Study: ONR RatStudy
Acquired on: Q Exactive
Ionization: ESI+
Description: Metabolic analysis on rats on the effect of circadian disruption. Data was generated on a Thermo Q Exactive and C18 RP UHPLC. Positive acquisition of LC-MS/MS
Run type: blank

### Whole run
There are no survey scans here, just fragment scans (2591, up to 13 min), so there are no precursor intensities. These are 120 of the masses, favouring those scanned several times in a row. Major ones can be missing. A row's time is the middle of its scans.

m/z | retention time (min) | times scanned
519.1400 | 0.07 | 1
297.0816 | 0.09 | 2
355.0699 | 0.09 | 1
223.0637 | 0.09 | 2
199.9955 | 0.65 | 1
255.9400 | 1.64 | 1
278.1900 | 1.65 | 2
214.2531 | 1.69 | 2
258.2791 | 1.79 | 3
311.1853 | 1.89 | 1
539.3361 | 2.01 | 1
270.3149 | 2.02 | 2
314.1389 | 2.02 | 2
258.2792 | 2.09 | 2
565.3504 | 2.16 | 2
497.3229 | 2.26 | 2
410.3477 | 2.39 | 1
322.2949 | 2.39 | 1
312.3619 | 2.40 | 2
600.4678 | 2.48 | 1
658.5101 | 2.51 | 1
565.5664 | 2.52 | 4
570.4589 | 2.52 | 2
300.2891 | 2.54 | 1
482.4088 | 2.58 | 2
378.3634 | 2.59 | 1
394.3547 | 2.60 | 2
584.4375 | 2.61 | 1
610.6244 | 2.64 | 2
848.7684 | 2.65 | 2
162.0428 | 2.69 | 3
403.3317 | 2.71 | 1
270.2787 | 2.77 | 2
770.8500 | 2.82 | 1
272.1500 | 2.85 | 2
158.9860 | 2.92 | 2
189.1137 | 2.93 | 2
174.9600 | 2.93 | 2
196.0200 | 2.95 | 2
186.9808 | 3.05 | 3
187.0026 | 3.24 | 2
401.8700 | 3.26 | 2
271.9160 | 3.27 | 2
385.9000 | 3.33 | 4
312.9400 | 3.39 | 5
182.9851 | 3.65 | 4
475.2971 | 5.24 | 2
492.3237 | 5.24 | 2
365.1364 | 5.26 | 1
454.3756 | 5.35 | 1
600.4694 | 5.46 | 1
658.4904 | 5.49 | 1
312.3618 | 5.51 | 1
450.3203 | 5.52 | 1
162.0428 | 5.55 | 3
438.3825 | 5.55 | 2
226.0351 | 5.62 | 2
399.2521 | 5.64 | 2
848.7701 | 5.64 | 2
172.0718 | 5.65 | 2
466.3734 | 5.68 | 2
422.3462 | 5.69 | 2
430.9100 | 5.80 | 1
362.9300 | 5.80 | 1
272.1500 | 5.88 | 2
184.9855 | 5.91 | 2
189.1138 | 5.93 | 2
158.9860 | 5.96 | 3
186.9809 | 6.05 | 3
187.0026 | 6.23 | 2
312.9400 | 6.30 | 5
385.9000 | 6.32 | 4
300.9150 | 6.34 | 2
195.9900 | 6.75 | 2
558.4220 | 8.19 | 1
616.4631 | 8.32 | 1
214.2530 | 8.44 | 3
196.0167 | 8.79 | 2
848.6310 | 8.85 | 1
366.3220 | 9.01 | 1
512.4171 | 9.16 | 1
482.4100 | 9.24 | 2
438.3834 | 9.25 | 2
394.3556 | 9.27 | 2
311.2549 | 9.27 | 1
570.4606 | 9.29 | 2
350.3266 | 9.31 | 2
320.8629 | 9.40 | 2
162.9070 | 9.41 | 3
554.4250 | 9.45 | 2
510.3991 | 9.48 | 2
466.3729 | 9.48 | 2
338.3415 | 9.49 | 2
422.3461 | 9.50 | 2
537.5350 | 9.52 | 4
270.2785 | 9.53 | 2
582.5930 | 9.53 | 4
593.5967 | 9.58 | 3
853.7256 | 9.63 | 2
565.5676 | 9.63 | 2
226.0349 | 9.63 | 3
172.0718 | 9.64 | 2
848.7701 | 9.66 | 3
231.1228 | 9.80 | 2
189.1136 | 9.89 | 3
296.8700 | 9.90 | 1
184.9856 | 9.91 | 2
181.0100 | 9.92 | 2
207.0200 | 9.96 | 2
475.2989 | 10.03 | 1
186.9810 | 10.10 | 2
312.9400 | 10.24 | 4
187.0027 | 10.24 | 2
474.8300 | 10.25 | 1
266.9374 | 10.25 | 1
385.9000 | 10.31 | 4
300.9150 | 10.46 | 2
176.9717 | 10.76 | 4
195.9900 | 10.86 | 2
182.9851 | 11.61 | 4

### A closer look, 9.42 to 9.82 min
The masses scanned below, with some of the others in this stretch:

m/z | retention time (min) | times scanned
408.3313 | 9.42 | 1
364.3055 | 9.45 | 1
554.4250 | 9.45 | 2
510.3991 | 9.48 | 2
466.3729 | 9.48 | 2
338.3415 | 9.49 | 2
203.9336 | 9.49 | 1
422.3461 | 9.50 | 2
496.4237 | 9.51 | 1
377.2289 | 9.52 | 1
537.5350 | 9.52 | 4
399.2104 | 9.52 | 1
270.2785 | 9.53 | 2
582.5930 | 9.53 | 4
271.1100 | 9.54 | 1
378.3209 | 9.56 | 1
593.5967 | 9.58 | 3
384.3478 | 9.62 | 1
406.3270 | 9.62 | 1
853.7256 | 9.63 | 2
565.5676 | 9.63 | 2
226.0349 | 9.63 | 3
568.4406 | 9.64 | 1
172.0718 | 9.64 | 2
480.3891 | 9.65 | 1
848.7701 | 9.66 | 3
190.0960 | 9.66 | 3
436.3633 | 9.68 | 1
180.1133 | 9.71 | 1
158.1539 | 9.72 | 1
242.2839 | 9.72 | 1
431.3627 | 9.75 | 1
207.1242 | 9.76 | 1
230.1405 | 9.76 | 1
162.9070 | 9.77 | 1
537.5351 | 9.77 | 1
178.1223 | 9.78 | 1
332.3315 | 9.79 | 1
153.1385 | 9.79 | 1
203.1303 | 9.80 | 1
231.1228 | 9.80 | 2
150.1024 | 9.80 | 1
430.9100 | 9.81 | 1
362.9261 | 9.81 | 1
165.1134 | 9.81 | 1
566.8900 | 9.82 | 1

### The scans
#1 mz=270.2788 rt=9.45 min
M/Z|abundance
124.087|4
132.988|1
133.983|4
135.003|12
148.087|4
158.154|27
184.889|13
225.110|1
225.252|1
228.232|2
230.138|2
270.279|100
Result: Best ion formula, uncertain: C17H36NO+.

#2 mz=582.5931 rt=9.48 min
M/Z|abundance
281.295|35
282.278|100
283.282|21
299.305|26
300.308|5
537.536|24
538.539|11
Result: [M+NH4]+ of C36H72N2O2; probably N-[2-(hexadecanoylamino)ethyl]octadecanamide, CCCCCCCCCCCCCCCCCC(=O)NCCNC(=O)CCCCCCCCCCCCCCC or a near isomer.
Peaks:
281.295 C18H37N2+
282.278 C18H36NO+
299.305 C18H39N2O+
537.536 C34H69N2O2+ loss of C2H7N

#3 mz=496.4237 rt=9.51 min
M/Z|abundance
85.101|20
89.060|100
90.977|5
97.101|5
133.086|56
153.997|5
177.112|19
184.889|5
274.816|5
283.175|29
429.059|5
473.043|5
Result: C26H58NO7+; most likely C26H54O7 as [M+NH4]+. No structure assigned.
Peaks:
85.101 C6H13+
97.101 C7H13+
283.175 C12H27O7+

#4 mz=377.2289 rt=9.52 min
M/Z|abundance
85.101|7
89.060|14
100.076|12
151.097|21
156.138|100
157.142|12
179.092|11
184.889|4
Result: Formula candidates: C17H33N2O7+ 0.52. Assuming C17H33N2O7+: peaks explained: 179.092 C7H15O5+, 156.138 C9H18NO+, 151.097 C6H15O4+, 100.076 C5H10NO+, 89.060 C4H9O2+, 85.101 C6H13+. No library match.

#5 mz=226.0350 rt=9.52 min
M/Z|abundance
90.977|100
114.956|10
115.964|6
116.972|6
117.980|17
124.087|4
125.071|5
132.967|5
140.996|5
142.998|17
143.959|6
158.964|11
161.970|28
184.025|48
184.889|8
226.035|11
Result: Reads as inorganic or metal-containing ion.

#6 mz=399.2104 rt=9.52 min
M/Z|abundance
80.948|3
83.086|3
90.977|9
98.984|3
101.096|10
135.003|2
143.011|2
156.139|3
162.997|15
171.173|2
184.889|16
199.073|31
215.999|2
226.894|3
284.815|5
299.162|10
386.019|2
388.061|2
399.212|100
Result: No confident formula. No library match.

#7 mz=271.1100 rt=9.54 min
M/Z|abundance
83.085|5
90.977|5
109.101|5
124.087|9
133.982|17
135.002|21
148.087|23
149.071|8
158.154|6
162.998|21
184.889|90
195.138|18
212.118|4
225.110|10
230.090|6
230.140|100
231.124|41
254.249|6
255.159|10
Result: No confident formula. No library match.

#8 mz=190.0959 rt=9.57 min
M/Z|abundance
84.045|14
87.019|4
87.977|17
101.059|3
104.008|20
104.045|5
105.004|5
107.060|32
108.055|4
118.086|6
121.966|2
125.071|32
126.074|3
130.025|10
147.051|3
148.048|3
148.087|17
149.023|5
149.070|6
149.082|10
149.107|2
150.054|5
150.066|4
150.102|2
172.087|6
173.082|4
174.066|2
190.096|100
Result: No confident formula. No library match.

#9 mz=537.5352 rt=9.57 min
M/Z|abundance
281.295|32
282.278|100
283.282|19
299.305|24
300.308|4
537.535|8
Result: Tentatively N-[2-(hexadecanoylamino)ethyl]hexadecanamide, CCCCCCCCCCCCCCCC(=O)NCCNC(=O)CCCCCCCCCCCCCCC or a related isomer (C34H68N2O2, [M+H]+). Likely class: Fatty Acyls.
Peaks:
281.295 C18H37N2+
282.278 C18H36NO+
299.305 C18H39N2O+
537.535 precursor

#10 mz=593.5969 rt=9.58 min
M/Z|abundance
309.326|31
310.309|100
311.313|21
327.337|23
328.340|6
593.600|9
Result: Tentatively CCCCCCCCCCCCCCCCCC(=O)NCCNC(=O)CCCCCCCCCCCCCCCCC or a related isomer (C38H76N2O2, [M+H]+). Likely class: Fatty Acyls.
Peaks:
309.326 C20H41N2+
310.309 C20H40NO+
327.337 C20H43N2O+
593.600 precursor
Structure candidates for C38H76N2O2 [M+H]+, most likely first:
CCCCCCCCCCCCCCCCCC(=O)NCCNC(=O)CCCCCCCCCCCCCCCCC (0.44)
not listed (0.56)

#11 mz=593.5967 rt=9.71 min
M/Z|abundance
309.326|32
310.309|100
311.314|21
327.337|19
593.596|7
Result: Tentatively CCCCCCCCCCCCCCCCCC(=O)NCCNC(=O)CCCCCCCCCCCCCCCCC or a related isomer (C38H76N2O2, [M+H]+). Likely class: Fatty Acyls.
Peaks:
309.326 C20H41N2+
310.309 C20H40NO+
327.337 C20H43N2O+
593.596 precursor
Structure candidates for C38H76N2O2 [M+H]+, most likely first:
CCCCCCCCCCCCCCCCCC(=O)NCCNC(=O)CCCCCCCCCCCCCCCCC (0.44)
not listed (0.56)

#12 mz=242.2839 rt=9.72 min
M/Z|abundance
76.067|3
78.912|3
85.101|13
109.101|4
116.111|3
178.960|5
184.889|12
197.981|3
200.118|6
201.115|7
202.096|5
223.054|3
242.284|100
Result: Composition C16H36N+; not identified further.

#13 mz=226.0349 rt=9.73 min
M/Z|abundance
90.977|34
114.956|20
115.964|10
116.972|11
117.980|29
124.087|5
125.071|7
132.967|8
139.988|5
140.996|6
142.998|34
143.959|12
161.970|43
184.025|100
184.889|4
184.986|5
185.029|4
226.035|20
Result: Reads as inorganic or metal-containing ion. A better scan would help confirm this.

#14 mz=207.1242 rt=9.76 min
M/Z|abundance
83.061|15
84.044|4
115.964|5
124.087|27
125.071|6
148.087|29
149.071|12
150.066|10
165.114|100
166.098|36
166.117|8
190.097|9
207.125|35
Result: Composition C10H15N4O+; not identified further.
Peaks:
83.061 C4H7N2+
84.044 C4H6NO+
124.087 C6H10N3+ loss of C4H5NO
125.071 C6H9N2O+ loss of C4H6N2
148.087 C8H10N3+ loss of C2H5NO
149.071 C8H9N2O+ loss of C2H6N2
150.066 C7H8N3O+ loss of C3H7N
165.114 C8H13N4+ loss of C2H2O
166.098 C8H12N3O+ loss of C2H3N
190.097 C10H12N3O+ loss of NH3
207.125 precursor

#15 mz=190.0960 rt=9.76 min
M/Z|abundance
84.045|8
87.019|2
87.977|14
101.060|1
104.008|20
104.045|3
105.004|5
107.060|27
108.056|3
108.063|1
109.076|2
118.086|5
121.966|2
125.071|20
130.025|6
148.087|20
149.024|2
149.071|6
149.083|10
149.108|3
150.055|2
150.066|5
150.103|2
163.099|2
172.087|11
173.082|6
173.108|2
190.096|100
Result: No confident formula. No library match.

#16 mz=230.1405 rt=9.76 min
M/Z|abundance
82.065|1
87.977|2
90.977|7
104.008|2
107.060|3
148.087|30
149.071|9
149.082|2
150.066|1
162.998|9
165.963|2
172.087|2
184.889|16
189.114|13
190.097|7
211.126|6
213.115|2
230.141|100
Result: Composition C12H16N5+; not identified further.

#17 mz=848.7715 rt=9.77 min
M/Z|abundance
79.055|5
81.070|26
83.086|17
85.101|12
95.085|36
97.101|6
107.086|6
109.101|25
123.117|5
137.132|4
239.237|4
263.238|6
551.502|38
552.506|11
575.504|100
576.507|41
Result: Level 3: TG 50:2 | C53H98O6 | [M+NH4]+. Sum composition; the individual chains are not resolved.
Peaks:
79.055 C6H7+
81.070 C6H9+
83.086 C6H11+
85.101 C6H13+
95.085 C7H11+
97.101 C7H13+
107.086 C8H11+
109.101 C8H13+
123.117 C9H15+
137.132 C10H17+
239.237 C16H31O+
263.238 C18H31O+
551.502 C35H67O4+
575.504 C37H67O4+

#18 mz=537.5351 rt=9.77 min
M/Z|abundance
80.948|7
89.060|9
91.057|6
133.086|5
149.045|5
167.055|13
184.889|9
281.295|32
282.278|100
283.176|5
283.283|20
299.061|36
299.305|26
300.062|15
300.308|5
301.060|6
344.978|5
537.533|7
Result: Tentatively N-[2-(hexadecanoylamino)ethyl]hexadecanamide, CCCCCCCCCCCCCCCC(=O)NCCNC(=O)CCCCCCCCCCCCCCC or a related isomer (C34H68N2O2, [M+H]+). Likely class: Fatty Acyls. A better scan would help confirm this.
Peaks:
281.295 C18H37N2+
282.278 C18H36NO+
299.305 C18H39N2O+
537.533 precursor

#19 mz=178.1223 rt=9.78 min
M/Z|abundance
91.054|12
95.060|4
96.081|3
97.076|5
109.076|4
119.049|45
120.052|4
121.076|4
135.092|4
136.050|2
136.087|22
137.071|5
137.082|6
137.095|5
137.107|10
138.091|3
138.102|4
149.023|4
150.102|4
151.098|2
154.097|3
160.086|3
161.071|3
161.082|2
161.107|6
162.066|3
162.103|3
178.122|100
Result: Composition C11H16NO+; not identified further. A better scan would help confirm this.

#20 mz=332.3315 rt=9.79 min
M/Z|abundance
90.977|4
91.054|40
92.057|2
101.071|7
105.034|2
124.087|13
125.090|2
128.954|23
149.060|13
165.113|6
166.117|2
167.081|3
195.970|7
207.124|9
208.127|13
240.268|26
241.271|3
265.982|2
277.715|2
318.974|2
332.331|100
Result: [M]+ of C23H42N; probably Benzyl-dimethyl-tetradecylammonium, CCCCCCCCCCCCCC[N+](C)(C)Cc1ccccc1 or a near isomer.

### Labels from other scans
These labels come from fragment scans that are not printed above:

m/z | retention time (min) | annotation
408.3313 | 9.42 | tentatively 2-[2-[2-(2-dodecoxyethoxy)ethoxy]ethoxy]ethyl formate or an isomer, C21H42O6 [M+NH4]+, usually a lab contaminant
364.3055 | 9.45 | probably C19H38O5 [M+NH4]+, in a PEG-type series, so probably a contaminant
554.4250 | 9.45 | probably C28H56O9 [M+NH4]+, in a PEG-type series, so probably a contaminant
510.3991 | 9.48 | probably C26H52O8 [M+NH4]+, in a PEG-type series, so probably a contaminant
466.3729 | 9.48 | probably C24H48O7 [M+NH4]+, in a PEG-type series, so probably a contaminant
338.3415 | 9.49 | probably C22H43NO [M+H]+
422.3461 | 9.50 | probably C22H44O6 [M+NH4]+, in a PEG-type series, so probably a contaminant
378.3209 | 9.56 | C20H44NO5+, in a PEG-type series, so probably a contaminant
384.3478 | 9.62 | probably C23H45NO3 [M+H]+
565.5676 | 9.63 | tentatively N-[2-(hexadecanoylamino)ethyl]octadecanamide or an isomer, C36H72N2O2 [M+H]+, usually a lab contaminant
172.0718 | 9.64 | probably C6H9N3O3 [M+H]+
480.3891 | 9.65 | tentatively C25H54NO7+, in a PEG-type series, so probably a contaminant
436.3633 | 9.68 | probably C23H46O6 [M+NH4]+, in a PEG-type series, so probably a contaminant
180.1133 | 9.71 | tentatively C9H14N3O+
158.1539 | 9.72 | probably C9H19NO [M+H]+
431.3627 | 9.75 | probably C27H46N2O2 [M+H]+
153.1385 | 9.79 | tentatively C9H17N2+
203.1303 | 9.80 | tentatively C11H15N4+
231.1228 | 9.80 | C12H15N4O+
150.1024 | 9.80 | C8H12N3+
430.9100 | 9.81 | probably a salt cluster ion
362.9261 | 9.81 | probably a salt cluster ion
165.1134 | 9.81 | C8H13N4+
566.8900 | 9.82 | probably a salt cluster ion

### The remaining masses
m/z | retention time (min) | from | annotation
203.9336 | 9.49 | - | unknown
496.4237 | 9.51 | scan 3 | probably C26H54O7 [M+NH4]+
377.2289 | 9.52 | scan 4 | unknown
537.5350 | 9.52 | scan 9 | tentatively N-[2-(hexadecanoylamino)ethyl]hexadecanamide or an isomer, C34H68N2O2 [M+H]+, usually a lab contaminant
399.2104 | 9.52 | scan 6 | unknown
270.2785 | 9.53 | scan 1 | tentatively C17H36NO+
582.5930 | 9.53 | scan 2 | likely N-[2-(hexadecanoylamino)ethyl]octadecanamide or an isomer, C36H72N2O2 [M+NH4]+, usually a lab contaminant
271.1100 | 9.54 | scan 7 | unknown
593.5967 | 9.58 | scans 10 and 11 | tentatively CCCCCCCCCCCCCCCCCC(=O)NCCNC(=O)CCCCCCCCCCCCCCCCC or an isomer, C38H76N2O2 [M+H]+, usually a lab contaminant
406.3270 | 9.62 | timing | probably [M+Na]+ of the molecule that gives 384.3478 (C23H45NO3)
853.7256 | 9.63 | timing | probably [M+Na]+ of the molecule that gives 848.7701 (TG 50:2)
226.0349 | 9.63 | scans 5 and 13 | probably an inorganic or metal-containing ion
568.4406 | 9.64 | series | probably an ethoxylated polymer, one of a series 44.026 Da apart in neutral mass
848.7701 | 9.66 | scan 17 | TG 50:2, C53H98O6 [M+NH4]+
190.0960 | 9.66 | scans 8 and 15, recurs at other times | unknown (perhaps background, or a peak's tail)
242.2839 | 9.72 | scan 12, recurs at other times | probably C16H36N+ (perhaps background, or a peak's tail)
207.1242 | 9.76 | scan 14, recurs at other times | C10H15N4O+ (perhaps background, or a peak's tail)
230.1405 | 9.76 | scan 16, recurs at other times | probably C12H16N5+ (perhaps background, or a peak's tail)
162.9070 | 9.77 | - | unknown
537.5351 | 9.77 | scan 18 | tentatively N-[2-(hexadecanoylamino)ethyl]hexadecanamide or an isomer, C34H68N2O2 [M+H]+, usually a lab contaminant
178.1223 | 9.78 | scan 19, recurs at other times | probably C11H16NO+ (perhaps background, or a peak's tail)
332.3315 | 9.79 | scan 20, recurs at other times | likely Benzyl-dimethyl-tetradecylammonium or an isomer, C23H42N [M]+, usually a lab contaminant (perhaps background, or a peak's tail)

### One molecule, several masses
- At 9.62 min, 2 masses probably come from one molecule, C23H45NO3: 384.3478 [M+H]+ and 406.3270 [M+Na]+.
- At 9.66 min, 2 masses probably come from one molecule, TG 50:2 (C53H98O6): 848.7701 [M+NH4]+ and 853.7256 [M+Na]+.